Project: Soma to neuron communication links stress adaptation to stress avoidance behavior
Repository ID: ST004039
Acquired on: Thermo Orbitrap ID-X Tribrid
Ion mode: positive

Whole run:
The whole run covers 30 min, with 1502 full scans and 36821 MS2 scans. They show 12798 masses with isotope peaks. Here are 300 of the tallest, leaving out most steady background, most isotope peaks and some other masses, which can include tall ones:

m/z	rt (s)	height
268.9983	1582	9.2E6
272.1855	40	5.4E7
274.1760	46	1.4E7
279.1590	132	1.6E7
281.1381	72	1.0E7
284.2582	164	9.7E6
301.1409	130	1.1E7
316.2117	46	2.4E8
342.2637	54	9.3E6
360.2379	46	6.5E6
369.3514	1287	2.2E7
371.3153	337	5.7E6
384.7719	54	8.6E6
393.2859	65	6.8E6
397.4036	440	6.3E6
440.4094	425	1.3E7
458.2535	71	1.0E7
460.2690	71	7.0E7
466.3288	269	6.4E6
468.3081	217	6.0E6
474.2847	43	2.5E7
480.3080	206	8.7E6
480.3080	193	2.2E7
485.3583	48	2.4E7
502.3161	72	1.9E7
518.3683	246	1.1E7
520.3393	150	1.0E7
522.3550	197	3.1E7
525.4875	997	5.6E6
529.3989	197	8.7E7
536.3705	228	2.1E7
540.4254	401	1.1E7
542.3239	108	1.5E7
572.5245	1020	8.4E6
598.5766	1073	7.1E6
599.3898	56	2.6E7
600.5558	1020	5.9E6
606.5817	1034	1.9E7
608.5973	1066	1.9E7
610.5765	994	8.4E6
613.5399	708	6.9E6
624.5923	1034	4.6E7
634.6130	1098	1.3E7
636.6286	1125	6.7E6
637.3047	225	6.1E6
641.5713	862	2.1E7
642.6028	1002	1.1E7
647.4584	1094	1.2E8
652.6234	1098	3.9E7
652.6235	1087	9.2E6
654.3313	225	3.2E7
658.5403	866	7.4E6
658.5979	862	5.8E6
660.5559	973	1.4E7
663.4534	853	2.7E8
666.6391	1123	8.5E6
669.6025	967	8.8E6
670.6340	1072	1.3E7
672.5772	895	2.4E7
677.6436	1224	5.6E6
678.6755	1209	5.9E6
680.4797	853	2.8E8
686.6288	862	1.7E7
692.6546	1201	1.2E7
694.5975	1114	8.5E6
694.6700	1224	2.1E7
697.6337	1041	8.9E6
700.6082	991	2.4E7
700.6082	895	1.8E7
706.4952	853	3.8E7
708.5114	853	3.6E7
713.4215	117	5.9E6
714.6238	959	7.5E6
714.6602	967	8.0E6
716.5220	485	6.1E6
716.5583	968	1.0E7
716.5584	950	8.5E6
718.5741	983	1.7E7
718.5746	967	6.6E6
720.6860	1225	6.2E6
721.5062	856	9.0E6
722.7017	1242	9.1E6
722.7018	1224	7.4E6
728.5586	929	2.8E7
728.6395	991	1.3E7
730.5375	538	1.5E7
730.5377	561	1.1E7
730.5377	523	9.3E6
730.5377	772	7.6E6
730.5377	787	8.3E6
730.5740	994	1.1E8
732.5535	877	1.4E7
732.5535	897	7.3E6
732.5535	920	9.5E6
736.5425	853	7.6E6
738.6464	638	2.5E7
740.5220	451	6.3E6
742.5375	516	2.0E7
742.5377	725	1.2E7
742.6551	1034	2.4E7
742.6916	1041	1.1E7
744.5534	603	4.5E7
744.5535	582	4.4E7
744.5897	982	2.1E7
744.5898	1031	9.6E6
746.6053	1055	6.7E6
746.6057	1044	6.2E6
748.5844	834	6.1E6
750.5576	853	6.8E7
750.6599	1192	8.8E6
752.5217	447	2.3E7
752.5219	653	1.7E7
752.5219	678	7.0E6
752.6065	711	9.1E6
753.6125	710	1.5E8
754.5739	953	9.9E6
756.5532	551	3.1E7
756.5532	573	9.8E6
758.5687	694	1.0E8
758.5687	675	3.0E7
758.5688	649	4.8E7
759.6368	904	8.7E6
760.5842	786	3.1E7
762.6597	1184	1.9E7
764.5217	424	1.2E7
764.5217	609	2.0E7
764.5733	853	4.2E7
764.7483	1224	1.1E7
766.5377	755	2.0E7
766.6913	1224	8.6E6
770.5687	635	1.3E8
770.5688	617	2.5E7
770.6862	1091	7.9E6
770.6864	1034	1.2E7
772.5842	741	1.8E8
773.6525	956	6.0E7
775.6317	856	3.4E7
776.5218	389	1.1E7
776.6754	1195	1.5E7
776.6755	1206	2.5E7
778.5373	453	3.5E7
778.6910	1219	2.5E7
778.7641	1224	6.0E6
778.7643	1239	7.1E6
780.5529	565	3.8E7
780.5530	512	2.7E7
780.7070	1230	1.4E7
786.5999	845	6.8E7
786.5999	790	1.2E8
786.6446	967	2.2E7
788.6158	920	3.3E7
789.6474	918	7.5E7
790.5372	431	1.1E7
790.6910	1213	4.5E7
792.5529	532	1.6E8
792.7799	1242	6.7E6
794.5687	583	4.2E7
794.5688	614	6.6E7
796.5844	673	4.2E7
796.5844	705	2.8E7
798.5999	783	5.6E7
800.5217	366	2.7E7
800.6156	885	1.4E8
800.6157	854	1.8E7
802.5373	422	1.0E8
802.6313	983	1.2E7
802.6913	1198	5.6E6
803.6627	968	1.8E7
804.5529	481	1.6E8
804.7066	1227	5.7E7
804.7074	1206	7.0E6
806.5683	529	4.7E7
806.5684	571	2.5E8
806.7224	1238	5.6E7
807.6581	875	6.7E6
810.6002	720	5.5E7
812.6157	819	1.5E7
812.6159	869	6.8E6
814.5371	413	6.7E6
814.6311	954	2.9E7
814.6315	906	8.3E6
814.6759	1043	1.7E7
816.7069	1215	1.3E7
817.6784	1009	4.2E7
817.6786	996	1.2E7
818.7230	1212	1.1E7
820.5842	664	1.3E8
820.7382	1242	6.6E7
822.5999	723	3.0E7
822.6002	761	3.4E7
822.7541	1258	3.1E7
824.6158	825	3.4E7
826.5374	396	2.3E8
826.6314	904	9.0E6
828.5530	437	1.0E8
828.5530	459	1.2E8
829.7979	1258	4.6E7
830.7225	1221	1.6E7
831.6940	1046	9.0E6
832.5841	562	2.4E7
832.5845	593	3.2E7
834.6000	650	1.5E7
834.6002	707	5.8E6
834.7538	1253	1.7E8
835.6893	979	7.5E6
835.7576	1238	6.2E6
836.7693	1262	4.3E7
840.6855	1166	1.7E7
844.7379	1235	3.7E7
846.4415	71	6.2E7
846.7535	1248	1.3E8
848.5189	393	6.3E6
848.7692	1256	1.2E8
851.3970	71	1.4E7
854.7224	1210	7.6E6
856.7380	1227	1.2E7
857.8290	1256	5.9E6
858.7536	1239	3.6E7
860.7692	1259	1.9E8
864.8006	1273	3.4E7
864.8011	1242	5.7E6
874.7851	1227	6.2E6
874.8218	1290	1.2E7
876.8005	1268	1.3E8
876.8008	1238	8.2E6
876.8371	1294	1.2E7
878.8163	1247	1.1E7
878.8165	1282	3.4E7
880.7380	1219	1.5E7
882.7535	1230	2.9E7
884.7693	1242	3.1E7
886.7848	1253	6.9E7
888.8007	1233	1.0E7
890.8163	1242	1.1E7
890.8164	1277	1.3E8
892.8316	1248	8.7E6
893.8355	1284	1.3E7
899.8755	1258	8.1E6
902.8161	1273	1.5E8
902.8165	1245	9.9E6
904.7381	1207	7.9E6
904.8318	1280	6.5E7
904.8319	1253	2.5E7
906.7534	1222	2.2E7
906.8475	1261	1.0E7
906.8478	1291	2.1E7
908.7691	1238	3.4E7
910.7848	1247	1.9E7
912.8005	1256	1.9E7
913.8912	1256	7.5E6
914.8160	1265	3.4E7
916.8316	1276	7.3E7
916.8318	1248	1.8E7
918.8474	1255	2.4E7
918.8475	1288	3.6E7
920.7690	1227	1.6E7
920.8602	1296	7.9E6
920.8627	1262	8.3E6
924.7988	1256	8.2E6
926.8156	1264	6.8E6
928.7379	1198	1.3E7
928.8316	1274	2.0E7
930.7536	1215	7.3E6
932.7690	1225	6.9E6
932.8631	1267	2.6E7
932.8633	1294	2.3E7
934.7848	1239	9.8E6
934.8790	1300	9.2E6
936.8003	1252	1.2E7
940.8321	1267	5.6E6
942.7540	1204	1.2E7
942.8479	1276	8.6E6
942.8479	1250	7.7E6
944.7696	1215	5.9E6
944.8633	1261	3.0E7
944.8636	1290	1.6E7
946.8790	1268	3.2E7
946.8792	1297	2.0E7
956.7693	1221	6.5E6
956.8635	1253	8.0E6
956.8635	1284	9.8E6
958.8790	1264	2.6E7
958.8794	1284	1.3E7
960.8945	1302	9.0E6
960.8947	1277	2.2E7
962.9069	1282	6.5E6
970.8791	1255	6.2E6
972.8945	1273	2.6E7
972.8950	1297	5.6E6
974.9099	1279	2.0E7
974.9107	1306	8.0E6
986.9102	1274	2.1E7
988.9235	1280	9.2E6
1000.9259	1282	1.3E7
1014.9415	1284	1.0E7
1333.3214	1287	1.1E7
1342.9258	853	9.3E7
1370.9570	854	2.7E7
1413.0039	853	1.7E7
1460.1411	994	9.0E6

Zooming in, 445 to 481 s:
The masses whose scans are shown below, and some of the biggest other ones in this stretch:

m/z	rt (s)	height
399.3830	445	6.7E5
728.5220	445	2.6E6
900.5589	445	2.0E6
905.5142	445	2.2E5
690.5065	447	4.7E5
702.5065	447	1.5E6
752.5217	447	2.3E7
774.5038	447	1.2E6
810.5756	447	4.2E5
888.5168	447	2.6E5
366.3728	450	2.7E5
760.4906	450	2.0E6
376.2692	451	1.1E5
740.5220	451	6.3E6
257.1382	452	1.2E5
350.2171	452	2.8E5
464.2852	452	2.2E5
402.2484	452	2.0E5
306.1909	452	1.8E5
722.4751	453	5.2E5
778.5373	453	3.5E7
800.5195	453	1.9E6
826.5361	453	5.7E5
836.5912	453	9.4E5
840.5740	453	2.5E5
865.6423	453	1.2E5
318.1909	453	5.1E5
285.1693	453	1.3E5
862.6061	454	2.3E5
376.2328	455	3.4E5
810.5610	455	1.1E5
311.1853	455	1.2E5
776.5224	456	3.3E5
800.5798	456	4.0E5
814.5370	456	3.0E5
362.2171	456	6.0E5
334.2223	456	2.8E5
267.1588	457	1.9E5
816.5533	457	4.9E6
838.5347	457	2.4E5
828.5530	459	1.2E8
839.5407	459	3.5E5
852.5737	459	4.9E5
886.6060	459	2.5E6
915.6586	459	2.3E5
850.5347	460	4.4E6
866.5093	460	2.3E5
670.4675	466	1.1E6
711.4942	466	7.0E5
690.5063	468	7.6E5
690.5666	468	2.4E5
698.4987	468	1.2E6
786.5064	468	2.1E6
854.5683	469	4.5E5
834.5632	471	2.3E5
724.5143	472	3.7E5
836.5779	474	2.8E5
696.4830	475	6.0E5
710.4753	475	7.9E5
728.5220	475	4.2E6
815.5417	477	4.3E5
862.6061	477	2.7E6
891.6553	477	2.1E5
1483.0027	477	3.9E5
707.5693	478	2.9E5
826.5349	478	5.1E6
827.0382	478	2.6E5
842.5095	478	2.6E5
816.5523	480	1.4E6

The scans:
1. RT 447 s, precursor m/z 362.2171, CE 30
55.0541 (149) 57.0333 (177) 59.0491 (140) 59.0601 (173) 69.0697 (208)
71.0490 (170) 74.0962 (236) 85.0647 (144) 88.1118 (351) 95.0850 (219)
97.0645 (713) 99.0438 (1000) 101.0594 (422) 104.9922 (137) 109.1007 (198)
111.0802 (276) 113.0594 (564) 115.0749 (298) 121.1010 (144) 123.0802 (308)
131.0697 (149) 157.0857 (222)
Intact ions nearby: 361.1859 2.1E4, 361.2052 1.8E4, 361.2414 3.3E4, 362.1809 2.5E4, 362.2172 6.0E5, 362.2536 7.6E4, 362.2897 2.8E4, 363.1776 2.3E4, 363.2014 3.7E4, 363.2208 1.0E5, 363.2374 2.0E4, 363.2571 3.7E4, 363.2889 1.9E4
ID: The ion is C17H32NO7+. Confidence 0.98.
Peak formulas, by exact mass:
55.0541 = C4H7+
57.0333 = C3H5O+
59.0491 = C3H7O+
69.0697 = C5H9+
71.0490 = C4H7O+
85.0647 = C5H9O+
95.0850 = C7H11+
97.0645 = C6H9O+
99.0438 = C5H7O2+
101.0594 = C5H9O2+
109.1007 = C8H13+
111.0802 = C7H11O+
113.0594 = C6H9O2+
115.0749 = C6H11O2+
121.1010 = C9H13+
123.0802 = C8H11O+
131.0697 = C6H11O3+
157.0857 = C8H13O3+

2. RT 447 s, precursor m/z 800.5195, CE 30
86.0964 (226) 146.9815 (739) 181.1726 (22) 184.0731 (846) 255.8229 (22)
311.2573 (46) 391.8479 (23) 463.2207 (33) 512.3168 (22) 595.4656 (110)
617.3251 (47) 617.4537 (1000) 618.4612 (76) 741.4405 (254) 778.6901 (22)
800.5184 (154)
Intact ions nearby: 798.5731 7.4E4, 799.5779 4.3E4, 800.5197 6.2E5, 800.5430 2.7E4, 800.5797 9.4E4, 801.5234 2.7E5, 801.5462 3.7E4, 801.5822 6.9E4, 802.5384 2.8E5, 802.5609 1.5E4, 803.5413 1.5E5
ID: Likely formula C44H76NO8P ([M+Na]+, ion C44H76NNaO8P+). Confidence 0.95. Likely class: Glycerophospholipids.
Peak formulas, by exact mass:
86.0964 = C5H12N+
146.9815 = C2H5NaO4P+
311.2573 = C19H35O3+
618.4612 = C35H66NNaO4P+ (loss of C9H10O4)
800.5184 = C44H76NNaO8P+ (precursor)

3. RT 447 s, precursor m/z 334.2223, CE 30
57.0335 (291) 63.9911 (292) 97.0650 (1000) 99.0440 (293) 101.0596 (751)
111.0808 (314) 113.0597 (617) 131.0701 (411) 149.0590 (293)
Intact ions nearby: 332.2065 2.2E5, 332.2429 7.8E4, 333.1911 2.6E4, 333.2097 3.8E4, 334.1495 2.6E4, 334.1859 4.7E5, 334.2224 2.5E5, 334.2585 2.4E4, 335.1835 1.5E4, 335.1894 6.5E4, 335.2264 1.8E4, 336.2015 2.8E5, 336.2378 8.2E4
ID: The ion is C16H32NO6+. Confidence 0.95.
Peak formulas, by exact mass:
57.0335 = C3H5O+
97.0650 = C6H9O+
99.0440 = C5H7O2+
101.0596 = C5H9O2+
111.0808 = C7H11O+
113.0597 = C6H9O2+
131.0701 = C6H11O3+
149.0590 = C9H9O2+

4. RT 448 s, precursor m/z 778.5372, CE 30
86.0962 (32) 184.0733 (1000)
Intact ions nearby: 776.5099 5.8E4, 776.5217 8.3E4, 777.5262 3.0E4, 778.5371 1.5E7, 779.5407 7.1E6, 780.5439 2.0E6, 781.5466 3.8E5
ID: Comes out with scan 2, and the two masses fit one molecule, C44H76NO8P, as [M+Na]+ there and [M+H]+ here. So this ion is probably C44H77NO8P+.
Peak formulas, by exact mass:
184.0733 = C5H15NO4P+

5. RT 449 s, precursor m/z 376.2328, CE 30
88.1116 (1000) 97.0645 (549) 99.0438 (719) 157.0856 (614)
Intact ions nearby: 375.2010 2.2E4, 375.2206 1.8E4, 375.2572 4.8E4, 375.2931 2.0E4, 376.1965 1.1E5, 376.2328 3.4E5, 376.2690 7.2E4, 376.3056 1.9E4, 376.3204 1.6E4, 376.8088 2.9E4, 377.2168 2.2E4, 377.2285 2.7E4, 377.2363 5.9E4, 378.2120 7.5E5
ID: The ion is C18H34NO7+. Confidence 0.90.
Peak formulas, by exact mass:
88.1116 = C5H14N+
97.0645 = C6H9O+
99.0438 = C5H7O2+
157.0856 = C8H13O3+

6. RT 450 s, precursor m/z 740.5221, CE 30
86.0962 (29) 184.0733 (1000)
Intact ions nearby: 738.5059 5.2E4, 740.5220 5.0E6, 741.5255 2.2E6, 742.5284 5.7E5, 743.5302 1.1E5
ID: Tentative composition C41H75NO8P+.
Peak formulas, by exact mass:
184.0733 = C5H15NO4P+

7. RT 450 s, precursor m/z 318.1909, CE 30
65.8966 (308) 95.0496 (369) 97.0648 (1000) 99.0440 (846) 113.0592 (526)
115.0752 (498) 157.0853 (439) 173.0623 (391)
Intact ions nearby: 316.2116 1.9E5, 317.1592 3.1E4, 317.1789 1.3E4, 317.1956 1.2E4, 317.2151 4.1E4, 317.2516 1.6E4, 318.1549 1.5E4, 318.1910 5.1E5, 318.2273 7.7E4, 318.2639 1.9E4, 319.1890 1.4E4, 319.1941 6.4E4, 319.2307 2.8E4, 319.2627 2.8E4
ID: Tentative composition C15H28NO6+. Confidence 0.87.
Peak formulas, by exact mass:
95.0496 = C6H7O+
97.0648 = C6H9O+
99.0440 = C5H7O2+
113.0592 = C6H9O2+
115.0752 = C6H11O2+
157.0853 = C8H13O3+ (loss of C7H15NO3)

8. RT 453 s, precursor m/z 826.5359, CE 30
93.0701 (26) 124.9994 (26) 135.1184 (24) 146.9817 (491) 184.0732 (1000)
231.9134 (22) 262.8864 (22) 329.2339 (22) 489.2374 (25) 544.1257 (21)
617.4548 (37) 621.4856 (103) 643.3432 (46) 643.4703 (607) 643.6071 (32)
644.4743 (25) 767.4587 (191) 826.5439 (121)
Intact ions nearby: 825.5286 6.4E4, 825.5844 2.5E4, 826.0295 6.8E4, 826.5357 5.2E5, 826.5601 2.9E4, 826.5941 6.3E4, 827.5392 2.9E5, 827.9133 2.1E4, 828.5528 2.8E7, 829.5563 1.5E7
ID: The ion is C46H78NNaO8P+. Confidence 0.99. Likely class: Glycerophospholipids.
Peak formulas, by exact mass:
146.9817 = C2H5NaO4P+
767.4587 = C43H69NaO8P+ (loss of C3H9N)
826.5439 = C46H78NNaO8P+ (precursor)

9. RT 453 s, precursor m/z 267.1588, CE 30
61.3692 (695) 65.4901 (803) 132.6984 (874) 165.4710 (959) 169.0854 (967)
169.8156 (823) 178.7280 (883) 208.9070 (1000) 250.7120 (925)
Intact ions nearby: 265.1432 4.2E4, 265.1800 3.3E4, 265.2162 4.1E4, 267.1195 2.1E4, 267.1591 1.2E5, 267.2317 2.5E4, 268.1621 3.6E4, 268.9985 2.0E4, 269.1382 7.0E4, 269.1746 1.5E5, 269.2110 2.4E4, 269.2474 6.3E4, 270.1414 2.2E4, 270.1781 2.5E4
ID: The ion is C15H23O4+. A better scan would help confirm this. Much of the strong signal is not assigned to this ion.

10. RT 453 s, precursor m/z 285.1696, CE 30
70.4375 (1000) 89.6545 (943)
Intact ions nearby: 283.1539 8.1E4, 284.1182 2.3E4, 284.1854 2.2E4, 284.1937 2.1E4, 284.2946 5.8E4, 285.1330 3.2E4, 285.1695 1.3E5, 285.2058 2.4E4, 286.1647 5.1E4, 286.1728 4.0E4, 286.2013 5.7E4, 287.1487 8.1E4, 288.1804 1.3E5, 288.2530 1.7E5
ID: Tentative composition C15H25O5+. Another ion of the same compound would help confirm this. Much of the strong signal is not assigned to this ion.

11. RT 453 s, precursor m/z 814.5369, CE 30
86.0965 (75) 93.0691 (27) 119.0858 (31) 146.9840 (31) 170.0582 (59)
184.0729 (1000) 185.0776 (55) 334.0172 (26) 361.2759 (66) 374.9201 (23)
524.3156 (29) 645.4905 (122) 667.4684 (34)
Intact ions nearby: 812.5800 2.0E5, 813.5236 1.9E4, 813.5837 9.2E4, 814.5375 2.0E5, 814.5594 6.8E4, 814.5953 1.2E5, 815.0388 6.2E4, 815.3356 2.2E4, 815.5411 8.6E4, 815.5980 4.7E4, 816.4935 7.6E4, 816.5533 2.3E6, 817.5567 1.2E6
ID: Tentative composition C47H77NO8P+. The spectrum may be mixed.
Peak formulas, by exact mass:
86.0965 = C5H12N+
170.0582 = C4H13NO4P+
184.0729 = C5H15NO4P+
645.4905 = C46H63NO+•

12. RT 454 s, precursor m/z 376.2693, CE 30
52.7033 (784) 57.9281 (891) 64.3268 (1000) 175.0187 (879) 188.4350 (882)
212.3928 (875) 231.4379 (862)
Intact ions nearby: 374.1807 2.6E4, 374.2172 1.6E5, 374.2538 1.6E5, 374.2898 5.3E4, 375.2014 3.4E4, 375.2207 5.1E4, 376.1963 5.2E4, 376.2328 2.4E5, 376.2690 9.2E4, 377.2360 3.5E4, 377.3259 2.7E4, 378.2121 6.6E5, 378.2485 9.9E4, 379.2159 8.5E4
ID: The ion is C19H38NO6+. A better scan would help confirm this. Much of the strong signal is not assigned to this ion. The spectrum may be mixed.

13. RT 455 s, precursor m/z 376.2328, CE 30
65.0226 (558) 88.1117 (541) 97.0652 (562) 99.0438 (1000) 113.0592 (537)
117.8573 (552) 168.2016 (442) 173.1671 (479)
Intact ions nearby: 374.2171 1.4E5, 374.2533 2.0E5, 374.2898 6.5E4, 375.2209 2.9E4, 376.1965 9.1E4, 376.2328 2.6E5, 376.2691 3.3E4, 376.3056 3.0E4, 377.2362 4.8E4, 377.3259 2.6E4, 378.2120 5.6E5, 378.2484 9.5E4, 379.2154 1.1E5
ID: Tentative composition C18H34NO7+. Confidence 0.75.
Peak formulas, by exact mass:
65.0226 = CH5O3+
88.1117 = C5H14N+
97.0652 = C6H9O+
99.0438 = C5H7O2+
113.0592 = C6H9O2+

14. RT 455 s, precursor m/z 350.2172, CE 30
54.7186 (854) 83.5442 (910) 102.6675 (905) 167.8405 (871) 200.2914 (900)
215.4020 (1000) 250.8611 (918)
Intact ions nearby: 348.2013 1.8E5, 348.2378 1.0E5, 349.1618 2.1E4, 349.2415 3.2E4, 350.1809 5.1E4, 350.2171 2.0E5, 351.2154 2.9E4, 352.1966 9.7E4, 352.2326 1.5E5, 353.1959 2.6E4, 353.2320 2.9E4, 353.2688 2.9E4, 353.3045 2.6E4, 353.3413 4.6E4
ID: Tentative composition C16H32NO7+. Another ion of the same compound would help confirm this. Much of the strong signal is not assigned to this ion.

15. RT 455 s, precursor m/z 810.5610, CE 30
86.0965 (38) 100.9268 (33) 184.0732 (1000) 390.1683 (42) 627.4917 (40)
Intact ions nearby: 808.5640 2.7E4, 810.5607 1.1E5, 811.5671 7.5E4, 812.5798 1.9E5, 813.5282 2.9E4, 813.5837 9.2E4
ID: Tentative composition C43H82NNaO9P+. Confidence 0.69. Likely class: Glycerophospholipids. Another ion of the same compound would help confirm this.

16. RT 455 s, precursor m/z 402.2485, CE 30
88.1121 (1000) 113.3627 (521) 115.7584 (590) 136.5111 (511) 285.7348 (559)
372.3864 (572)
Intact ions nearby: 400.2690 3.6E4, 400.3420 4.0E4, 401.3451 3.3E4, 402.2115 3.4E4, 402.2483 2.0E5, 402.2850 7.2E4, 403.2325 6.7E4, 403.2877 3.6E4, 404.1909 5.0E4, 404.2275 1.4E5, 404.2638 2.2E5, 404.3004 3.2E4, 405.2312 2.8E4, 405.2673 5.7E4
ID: Tentative composition C20H36NO7+. Another ion of the same compound would help confirm this. Much of the strong signal is not assigned to this ion.

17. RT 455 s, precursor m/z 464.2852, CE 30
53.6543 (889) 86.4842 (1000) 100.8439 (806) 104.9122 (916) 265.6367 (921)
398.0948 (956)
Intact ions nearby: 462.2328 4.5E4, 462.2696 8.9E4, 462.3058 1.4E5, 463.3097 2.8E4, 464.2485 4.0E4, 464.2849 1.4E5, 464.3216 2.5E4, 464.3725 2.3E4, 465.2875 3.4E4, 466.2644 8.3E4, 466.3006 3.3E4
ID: Tentative composition C22H42NO9+. Another ion of the same compound would help confirm this. Much of the strong signal is not assigned to this ion.

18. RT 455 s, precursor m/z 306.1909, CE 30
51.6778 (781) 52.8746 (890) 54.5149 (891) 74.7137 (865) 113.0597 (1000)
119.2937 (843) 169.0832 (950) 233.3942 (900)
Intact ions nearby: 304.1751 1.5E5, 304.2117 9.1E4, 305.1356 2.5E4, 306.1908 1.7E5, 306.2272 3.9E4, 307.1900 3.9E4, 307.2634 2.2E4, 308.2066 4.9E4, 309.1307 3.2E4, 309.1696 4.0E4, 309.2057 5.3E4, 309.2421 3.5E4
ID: Tentative composition C14H28NO6+. A better scan would help confirm this. Much of the strong signal is not assigned to this ion.

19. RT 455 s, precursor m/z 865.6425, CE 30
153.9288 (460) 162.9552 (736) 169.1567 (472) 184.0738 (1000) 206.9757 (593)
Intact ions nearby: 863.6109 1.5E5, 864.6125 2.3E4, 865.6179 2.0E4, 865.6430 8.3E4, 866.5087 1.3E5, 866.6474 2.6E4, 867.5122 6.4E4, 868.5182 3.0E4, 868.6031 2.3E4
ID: Probably PE 44:6, C49H86NO8P, as [M+NH4]+.

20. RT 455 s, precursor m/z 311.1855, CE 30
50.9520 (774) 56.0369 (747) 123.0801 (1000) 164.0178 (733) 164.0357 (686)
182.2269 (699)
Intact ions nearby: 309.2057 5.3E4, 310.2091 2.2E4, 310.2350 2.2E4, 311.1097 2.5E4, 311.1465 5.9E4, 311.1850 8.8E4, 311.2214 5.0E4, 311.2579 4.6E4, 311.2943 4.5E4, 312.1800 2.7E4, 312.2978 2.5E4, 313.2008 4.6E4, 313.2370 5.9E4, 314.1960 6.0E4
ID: Tentative composition C17H27O5+. Another ion of the same compound would help confirm this. Much of the strong signal is not assigned to this ion. The spectrum may be mixed.

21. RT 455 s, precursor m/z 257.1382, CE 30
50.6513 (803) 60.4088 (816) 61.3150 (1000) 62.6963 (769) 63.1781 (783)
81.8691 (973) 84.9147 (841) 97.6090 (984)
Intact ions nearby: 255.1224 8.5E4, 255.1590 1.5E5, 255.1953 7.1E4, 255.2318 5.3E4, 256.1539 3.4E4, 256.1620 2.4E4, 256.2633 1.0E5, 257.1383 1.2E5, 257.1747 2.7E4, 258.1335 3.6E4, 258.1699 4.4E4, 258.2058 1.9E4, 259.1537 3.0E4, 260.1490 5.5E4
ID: Tentative composition C13H21O5+. Another ion of the same compound would help confirm this. Much of the strong signal is not assigned to this ion.

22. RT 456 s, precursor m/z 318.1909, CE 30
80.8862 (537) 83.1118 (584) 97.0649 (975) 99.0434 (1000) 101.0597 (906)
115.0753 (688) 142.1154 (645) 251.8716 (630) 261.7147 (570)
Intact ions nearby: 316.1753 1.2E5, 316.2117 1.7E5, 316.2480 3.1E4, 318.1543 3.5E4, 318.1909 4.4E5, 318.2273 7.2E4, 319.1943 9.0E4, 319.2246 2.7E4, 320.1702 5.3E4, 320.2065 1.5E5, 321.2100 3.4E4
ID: Tentative composition C15H28NO6+. Confidence 0.59.
Peak formulas, by exact mass:
97.0649 = C6H9O+
99.0434 = C5H7O2+
101.0597 = C5H9O2+
115.0753 = C6H11O2+

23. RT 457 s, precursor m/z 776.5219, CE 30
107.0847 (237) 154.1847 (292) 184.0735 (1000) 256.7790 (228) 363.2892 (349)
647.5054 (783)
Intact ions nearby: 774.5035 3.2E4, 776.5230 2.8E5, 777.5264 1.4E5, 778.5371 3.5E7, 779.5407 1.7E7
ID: Lipid: PC 36:7 (C44H74NO8P, [M+H]+).
Peak formulas, by exact mass:
107.0847 = C8H11+
184.0735 = C5H15NO4P+
363.2892 = C23H39O3+

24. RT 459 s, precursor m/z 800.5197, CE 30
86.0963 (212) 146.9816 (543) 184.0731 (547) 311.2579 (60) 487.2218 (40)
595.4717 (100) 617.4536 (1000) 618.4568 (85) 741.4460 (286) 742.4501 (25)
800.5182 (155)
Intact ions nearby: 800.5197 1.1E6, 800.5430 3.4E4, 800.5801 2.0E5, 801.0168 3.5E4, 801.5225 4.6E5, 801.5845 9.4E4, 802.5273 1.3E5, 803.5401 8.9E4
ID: Likely formula C44H76NO8P ([M+Na]+, ion C44H76NNaO8P+). Confidence 0.95. Likely class: Glycerophospholipids.
Peak formulas, by exact mass:
86.0963 = C5H12N+
146.9816 = C2H5NaO4P+
311.2579 = C19H35O3+
595.4717 = C39H63O4+
741.4460 = C41H67NaO8P+ (loss of C3H9N)
800.5182 = C44H76NNaO8P+ (precursor)

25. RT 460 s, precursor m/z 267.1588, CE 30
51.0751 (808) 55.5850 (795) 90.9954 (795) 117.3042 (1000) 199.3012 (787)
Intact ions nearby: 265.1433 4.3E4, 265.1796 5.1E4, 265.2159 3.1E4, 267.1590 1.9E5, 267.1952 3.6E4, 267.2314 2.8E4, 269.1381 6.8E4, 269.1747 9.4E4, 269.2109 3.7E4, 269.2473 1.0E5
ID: Tentative composition C15H23O4+. A better scan would help confirm this. Much of the strong signal is not assigned to this ion.

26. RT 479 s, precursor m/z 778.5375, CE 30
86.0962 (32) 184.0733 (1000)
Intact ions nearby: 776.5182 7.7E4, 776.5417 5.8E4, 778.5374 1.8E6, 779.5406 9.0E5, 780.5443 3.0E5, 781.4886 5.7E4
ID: This mass peaks at the same time as that of scan 2, and the two masses fit one molecule, C44H76NO8P, as [M+Na]+ there and [M+H]+ here. So this ion is probably C44H77NO8P+.
Peak formulas, by exact mass:
184.0733 = C5H15NO4P+

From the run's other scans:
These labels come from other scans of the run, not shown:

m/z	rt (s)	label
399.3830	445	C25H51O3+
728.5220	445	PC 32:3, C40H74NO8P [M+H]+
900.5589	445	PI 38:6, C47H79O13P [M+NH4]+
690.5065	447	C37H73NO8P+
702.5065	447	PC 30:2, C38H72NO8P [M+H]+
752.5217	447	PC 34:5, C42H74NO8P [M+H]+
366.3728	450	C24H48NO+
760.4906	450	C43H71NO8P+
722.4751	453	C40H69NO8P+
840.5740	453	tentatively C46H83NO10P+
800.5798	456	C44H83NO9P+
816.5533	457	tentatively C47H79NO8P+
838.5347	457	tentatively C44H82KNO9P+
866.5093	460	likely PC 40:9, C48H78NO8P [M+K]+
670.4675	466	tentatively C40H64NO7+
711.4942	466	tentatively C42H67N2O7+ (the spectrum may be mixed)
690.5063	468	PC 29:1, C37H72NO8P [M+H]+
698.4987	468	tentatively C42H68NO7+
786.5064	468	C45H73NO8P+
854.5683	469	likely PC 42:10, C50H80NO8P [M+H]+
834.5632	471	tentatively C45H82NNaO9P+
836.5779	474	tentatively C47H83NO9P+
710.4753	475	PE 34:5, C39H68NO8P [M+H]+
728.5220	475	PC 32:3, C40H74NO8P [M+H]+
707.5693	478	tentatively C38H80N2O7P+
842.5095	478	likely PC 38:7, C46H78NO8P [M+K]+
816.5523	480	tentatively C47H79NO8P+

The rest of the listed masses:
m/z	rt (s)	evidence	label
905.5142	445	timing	probably [M+Na]+ of the molecule that gives 900.5589 (PI 38:6)
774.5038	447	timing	probably [M+Na]+ of the molecule that gives 752.5217 (PC 34:5)
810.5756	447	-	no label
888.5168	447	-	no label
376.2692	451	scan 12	probably C19H38NO6+ (the spectrum may be mixed)
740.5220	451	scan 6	tentatively C41H75NO8P+
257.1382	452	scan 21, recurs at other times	tentatively C13H21O5+ (the spectrum may be mixed) (perhaps background, or a peak's tail)
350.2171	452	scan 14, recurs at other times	tentatively C16H32NO7+ (the spectrum may be mixed) (perhaps background, or a peak's tail)
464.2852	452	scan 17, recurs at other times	tentatively C22H42NO9+ (the spectrum may be mixed) (perhaps background, or a peak's tail)
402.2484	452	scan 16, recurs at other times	tentatively C20H36NO7+ (the spectrum may be mixed) (perhaps background, or a peak's tail)
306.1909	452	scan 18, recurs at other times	tentatively C14H28NO6+ (the spectrum may be mixed) (perhaps background, or a peak's tail)
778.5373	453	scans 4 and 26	probably C44H76NO8P [M+H]+
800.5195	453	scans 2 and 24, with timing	probably [M+Na]+ of the molecule that gives 778.5373 (C44H76NO8P)
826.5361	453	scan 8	C46H78NNaO8P+
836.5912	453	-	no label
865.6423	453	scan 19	likely PE 44:6, C49H86NO8P [M+NH4]+
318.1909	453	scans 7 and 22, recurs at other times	tentatively C15H28NO6+ (perhaps background, or a peak's tail)
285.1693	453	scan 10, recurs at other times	tentatively C15H25O5+ (the spectrum may be mixed) (perhaps background, or a peak's tail)
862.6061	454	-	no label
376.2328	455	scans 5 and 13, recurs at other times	C18H34NO7+ (perhaps background, or a peak's tail)
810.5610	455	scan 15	tentatively C43H82NNaO9P+
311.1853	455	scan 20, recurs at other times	tentatively C17H27O5+ (the spectrum may be mixed) (perhaps background, or a peak's tail)
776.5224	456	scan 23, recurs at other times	PC 36:7, C44H74NO8P [M+H]+ (perhaps background, or a peak's tail)
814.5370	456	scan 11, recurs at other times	tentatively C47H77NO8P+ (the spectrum may be mixed) (perhaps background, or a peak's tail)
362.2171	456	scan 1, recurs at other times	C17H32NO7+ (perhaps background, or a peak's tail)
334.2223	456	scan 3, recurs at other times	C16H32NO6+ (perhaps background, or a peak's tail)
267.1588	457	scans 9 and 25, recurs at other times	probably C15H23O4+ (the spectrum may be mixed) (perhaps background, or a peak's tail)
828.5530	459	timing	probably [M+H]+ of the molecule that gives 866.5093 (likely PC 40:9)
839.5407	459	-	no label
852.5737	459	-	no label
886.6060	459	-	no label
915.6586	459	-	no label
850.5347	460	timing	probably [M+Na]+ of the molecule that gives 866.5093 (likely PC 40:9)
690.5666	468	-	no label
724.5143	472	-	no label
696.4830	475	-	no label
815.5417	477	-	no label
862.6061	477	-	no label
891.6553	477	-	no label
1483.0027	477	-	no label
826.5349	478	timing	probably [M+Na]+ of the molecule that gives 842.5095 (likely PC 38:7)
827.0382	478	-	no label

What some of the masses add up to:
- At 445 s, 2 masses probably come from one molecule, PI 38:6 (C47H79O13P): 900.5589 [M+NH4]+ and 905.5142 [M+Na]+.
- At 447 s, 2 masses probably come from one molecule, PC 34:5 (C42H74NO8P): 752.5217 [M+H]+ and 774.5038 [M+Na]+.
- At 453 s, 2 masses probably come from one molecule, C44H76NO8P: 778.5373 [M+H]+ and 800.5195 [M+Na]+.
- At 460 s, 3 masses probably come from one molecule, likely PC 40:9 (C48H78NO8P): 866.5093 [M+K]+, 828.5530 [M+H]+ and 850.5347 [M+Na]+.
- At 478 s, 2 masses probably come from one molecule, likely PC 38:7 (C46H78NO8P): 842.5095 [M+K]+ and 826.5349 [M+Na]+.